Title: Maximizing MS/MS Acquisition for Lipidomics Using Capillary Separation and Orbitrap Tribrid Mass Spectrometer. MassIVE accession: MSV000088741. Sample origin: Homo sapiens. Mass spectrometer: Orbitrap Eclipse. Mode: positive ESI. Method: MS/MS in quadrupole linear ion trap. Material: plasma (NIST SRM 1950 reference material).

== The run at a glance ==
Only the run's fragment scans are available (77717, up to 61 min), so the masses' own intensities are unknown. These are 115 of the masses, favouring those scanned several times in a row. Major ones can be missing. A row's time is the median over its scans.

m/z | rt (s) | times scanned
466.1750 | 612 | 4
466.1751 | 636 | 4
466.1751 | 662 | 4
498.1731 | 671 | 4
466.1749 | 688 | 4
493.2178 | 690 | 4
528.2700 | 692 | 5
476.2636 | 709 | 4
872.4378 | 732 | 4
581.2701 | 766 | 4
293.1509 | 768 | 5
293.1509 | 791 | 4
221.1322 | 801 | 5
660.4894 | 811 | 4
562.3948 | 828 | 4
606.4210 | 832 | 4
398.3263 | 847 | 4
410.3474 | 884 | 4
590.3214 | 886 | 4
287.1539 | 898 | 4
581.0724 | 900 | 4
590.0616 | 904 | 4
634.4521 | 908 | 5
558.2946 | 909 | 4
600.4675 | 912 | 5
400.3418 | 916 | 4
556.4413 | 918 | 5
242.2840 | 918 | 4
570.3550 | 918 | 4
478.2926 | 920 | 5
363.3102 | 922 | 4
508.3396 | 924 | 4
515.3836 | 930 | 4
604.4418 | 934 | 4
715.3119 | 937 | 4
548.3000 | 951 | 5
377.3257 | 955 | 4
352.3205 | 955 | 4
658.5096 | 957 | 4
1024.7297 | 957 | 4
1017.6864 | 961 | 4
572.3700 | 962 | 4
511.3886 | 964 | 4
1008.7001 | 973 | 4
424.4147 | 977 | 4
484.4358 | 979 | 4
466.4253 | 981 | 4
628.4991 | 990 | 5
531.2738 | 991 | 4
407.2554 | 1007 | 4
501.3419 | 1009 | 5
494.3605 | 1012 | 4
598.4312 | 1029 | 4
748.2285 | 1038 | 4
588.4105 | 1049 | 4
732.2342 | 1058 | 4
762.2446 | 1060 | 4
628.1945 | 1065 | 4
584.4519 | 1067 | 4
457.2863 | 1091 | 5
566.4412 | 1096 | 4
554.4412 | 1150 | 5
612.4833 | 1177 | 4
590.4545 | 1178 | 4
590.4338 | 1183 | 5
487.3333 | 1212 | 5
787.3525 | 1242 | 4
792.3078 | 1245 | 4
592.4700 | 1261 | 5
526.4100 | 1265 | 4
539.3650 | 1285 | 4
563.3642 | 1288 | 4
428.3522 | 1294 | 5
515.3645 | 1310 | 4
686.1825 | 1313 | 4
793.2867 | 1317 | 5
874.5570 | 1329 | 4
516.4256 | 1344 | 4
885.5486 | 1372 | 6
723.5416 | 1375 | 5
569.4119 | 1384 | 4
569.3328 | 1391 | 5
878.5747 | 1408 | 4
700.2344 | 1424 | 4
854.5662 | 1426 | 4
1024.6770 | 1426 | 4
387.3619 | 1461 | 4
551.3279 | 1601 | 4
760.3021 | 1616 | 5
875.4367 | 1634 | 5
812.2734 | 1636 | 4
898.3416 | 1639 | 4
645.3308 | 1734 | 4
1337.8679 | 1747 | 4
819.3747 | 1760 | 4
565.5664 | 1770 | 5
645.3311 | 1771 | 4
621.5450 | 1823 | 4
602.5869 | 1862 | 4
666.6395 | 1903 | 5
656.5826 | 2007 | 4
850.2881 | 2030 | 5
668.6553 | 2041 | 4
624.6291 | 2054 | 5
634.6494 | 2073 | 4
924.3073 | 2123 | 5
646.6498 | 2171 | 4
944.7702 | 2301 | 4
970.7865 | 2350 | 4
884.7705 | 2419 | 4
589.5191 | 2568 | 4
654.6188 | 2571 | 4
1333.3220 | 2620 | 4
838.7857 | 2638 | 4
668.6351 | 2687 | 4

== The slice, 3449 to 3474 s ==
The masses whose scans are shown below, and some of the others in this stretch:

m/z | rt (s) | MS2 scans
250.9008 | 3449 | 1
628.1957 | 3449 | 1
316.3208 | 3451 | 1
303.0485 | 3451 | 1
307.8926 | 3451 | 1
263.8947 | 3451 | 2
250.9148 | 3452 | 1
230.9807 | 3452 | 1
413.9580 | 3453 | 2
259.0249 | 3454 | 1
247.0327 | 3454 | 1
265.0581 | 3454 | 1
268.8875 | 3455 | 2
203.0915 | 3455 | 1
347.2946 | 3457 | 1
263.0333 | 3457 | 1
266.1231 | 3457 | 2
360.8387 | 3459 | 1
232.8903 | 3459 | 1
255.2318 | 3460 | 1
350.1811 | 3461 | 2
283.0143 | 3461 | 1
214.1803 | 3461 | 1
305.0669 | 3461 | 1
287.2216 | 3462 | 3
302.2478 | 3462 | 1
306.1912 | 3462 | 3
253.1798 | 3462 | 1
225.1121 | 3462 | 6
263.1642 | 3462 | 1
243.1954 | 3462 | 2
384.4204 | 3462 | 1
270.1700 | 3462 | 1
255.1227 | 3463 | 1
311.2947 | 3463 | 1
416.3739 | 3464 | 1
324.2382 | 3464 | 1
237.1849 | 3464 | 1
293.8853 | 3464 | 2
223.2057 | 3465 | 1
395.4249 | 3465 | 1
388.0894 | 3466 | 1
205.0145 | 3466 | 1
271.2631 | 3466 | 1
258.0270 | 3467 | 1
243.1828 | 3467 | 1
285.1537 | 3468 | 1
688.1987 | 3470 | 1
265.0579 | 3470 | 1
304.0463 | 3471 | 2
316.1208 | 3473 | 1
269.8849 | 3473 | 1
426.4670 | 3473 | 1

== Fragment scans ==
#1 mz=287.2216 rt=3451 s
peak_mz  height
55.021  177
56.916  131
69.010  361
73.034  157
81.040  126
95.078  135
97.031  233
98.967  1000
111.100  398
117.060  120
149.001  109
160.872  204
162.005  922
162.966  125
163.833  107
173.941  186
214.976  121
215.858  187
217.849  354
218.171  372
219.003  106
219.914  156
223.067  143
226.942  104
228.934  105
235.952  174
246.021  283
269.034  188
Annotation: Tentative composition C16H31O4+. Some main peaks are unassigned, so the spectrum may be mixed.

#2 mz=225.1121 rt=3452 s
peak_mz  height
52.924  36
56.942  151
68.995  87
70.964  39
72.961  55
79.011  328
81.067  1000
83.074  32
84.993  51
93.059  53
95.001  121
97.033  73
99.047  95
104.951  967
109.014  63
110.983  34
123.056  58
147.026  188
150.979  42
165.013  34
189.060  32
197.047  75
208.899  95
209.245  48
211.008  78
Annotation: Ion formula C12H17O4+; adduct and structure open. A better scan would help confirm this.

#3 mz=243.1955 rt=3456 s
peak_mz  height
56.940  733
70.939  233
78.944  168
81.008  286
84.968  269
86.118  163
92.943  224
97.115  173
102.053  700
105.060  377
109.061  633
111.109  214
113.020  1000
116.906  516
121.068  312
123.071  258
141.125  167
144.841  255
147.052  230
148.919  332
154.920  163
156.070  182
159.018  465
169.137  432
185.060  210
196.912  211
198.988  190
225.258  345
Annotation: Tentative composition C14H27O3+. Another ion of the same compound would help confirm this. Some main peaks are unassigned, so the spectrum may be mixed.

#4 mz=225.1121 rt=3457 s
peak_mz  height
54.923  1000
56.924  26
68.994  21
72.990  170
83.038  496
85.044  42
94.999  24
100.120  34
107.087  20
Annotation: Ion formula C12H17O4+; adduct and structure open. A better scan would help confirm this. Some main peaks are unassigned, so the spectrum may be mixed.

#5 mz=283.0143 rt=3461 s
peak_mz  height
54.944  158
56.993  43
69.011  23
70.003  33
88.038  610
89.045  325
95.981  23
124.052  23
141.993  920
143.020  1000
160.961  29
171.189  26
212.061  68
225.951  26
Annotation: Ranked ion formulas (unconfirmed): C9H7N4O5S+, score 0.08. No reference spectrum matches.

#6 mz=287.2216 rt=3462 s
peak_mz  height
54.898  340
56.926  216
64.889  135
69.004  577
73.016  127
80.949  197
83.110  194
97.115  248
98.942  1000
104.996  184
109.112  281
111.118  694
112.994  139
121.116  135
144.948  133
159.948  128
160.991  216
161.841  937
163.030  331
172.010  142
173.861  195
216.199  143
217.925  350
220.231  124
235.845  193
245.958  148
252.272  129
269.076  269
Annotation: Tentative composition C16H31O4+. Some main peaks are unassigned, so the spectrum may be mixed.

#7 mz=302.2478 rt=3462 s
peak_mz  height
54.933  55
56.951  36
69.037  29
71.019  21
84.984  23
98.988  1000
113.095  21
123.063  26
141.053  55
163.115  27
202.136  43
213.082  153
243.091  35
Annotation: Tentative composition C20H32NO+. Some main peaks are unassigned, so the spectrum may be mixed.

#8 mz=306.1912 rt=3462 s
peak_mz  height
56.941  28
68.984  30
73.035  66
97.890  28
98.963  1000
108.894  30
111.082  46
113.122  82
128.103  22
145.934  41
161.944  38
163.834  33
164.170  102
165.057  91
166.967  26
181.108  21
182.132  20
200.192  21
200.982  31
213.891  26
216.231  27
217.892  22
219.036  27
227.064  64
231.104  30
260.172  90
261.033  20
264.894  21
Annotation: Tentative composition C14H28NO6+. A better scan would help confirm this. Some main peaks are unassigned, so the spectrum may be mixed.

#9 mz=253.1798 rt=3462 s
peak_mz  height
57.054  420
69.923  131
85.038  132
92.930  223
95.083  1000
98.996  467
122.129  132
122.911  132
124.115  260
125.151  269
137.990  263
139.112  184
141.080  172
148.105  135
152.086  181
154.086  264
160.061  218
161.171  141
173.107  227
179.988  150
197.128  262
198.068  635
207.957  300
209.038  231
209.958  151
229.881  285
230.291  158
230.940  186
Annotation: Tentative composition C15H25O3+. Some main peaks are unassigned, so the spectrum may be mixed.

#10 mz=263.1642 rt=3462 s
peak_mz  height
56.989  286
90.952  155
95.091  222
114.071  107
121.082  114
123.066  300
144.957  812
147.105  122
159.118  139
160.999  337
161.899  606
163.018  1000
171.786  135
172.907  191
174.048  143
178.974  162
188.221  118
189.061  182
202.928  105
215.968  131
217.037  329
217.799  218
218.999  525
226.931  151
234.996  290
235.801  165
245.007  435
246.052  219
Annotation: Tentative composition C16H23O3+. Some main peaks are unassigned, so the spectrum may be mixed.

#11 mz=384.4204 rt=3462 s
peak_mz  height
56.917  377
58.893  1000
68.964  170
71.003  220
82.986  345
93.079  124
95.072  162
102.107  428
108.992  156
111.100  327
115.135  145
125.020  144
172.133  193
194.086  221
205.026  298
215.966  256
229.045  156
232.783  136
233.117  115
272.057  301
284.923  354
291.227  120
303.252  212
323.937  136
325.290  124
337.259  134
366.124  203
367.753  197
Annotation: No confident formula. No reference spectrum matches.

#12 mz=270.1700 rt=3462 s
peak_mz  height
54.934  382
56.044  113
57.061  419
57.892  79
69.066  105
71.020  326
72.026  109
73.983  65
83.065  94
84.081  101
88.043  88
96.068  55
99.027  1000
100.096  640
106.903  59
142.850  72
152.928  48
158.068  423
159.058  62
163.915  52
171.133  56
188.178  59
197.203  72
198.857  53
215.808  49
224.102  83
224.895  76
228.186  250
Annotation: Tentative composition C14H24NO4+. Some main peaks are unassigned, so the spectrum may be mixed.

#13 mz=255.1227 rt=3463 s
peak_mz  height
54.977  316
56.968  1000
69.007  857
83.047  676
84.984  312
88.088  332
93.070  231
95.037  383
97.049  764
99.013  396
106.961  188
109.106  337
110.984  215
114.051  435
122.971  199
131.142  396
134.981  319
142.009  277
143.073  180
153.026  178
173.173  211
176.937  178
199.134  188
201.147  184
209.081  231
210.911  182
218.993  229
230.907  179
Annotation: Mass differences fit C2H6O to 209.081, C6H10O5 to 93.070. No confident formula. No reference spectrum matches.

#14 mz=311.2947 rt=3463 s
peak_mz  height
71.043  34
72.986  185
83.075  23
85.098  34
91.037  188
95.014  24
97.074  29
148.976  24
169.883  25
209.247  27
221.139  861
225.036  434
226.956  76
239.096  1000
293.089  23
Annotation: Tentative composition C20H39O2+. Some main peaks are unassigned, so the spectrum may be mixed.

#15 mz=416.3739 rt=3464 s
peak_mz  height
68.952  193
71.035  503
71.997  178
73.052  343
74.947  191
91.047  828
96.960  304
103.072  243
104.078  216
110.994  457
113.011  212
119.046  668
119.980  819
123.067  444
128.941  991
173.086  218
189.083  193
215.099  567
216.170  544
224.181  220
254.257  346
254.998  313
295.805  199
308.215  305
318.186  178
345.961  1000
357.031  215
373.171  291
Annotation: Tentative composition C24H50NO4+. Some main peaks are unassigned, so the spectrum may be mixed.

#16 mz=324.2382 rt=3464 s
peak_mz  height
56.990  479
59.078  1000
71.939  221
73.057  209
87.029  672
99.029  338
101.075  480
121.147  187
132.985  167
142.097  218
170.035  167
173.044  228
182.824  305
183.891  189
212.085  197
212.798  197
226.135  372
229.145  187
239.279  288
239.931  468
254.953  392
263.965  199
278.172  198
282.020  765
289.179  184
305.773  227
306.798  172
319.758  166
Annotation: No confident formula. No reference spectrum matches.

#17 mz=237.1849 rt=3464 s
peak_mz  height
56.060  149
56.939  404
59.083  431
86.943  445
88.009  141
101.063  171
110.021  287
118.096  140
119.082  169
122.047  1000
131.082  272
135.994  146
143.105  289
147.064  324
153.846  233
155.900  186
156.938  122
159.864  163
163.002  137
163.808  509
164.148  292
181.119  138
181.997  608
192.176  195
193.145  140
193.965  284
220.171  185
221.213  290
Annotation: Tentative composition C15H25O2+. Some main peaks are unassigned, so the spectrum may be mixed.

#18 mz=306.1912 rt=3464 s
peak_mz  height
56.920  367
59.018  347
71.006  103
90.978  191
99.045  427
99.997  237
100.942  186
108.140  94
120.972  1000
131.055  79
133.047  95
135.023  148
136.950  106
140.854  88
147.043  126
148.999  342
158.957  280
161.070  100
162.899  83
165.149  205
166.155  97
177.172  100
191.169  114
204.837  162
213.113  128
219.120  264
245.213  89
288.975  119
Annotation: Tentative composition C14H28NO6+. A better scan would help confirm this. Some main peaks are unassigned, so the spectrum may be mixed.

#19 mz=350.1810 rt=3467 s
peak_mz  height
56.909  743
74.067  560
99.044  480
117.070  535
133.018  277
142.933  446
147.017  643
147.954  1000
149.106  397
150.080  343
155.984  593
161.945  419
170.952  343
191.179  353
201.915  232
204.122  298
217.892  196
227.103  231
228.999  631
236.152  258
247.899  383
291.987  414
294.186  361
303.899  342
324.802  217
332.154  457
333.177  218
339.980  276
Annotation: Mass differences fit C6H10O4 to 204.122. No confident formula. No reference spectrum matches.

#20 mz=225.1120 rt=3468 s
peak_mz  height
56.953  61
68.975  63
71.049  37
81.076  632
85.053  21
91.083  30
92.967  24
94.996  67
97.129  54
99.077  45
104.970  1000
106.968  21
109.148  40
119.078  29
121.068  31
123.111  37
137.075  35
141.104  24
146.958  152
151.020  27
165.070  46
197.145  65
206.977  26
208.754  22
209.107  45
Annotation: Ion formula C12H17O4+; adduct and structure open. A better scan would help confirm this.

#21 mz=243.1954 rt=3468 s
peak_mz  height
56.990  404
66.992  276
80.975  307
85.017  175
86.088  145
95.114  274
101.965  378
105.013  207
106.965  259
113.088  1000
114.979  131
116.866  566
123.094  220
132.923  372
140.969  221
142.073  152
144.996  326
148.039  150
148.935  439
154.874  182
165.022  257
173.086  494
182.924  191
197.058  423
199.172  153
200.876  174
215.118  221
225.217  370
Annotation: Tentative composition C14H27O3+. Another ion of the same compound would help confirm this. Some main peaks are unassigned, so the spectrum may be mixed.

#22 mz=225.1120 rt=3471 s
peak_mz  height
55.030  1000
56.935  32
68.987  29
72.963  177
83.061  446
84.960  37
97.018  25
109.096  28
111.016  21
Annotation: Ion formula C12H17O4+; adduct and structure open. A better scan would help confirm this. Some main peaks are unassigned, so the spectrum may be mixed.

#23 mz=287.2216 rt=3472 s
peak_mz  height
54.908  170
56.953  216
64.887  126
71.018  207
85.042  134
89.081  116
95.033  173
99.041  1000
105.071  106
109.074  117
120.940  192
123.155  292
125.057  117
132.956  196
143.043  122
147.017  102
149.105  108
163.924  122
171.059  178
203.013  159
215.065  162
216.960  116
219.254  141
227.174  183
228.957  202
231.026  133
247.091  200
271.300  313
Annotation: Tentative composition C16H31O4+. Some main peaks are unassigned, so the spectrum may be mixed.

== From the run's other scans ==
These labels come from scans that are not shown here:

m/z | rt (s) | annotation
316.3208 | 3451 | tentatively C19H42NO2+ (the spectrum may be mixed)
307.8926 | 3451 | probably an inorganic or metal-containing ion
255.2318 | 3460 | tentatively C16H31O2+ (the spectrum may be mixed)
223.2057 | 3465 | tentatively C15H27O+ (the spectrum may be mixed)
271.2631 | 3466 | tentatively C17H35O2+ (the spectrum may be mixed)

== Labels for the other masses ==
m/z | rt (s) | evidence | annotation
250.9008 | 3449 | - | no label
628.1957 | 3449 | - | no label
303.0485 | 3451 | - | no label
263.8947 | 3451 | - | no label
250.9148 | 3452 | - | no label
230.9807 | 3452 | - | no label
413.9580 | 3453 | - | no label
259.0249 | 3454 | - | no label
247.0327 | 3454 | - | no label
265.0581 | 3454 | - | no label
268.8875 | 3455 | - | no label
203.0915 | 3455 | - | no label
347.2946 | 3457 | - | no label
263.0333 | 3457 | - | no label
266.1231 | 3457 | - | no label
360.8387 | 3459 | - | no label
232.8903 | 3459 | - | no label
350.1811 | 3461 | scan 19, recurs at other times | no label (perhaps background, or a peak's tail)
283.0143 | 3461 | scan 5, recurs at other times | no label (perhaps background, or a peak's tail)
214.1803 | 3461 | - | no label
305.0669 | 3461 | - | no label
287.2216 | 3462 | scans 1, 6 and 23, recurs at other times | tentatively C16H31O4+ (the spectrum may be mixed) (perhaps background, or a peak's tail)
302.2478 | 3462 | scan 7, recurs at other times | tentatively C20H32NO+ (the spectrum may be mixed) (perhaps background, or a peak's tail)
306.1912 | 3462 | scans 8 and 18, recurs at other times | tentatively C14H28NO6+ (the spectrum may be mixed) (perhaps background, or a peak's tail)
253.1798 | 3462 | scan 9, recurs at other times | tentatively C15H25O3+ (the spectrum may be mixed) (perhaps background, or a peak's tail)
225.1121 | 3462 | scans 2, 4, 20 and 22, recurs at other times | probably C12H17O4+ (perhaps background, or a peak's tail)
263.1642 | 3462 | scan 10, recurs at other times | tentatively C16H23O3+ (the spectrum may be mixed) (perhaps background, or a peak's tail)
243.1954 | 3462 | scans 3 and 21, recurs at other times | tentatively C14H27O3+ (the spectrum may be mixed) (perhaps background, or a peak's tail)
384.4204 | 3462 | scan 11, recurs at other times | no label (perhaps background, or a peak's tail)
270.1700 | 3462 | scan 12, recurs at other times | tentatively C14H24NO4+ (the spectrum may be mixed) (perhaps background, or a peak's tail)
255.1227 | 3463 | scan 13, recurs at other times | no label (perhaps background, or a peak's tail)
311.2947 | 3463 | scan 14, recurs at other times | tentatively C20H39O2+ (the spectrum may be mixed) (perhaps background, or a peak's tail)
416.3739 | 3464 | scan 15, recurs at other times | tentatively C24H50NO4+ (the spectrum may be mixed) (perhaps background, or a peak's tail)
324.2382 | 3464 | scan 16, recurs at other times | no label (perhaps background, or a peak's tail)
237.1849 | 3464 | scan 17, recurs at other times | tentatively C15H25O2+ (the spectrum may be mixed) (perhaps background, or a peak's tail)
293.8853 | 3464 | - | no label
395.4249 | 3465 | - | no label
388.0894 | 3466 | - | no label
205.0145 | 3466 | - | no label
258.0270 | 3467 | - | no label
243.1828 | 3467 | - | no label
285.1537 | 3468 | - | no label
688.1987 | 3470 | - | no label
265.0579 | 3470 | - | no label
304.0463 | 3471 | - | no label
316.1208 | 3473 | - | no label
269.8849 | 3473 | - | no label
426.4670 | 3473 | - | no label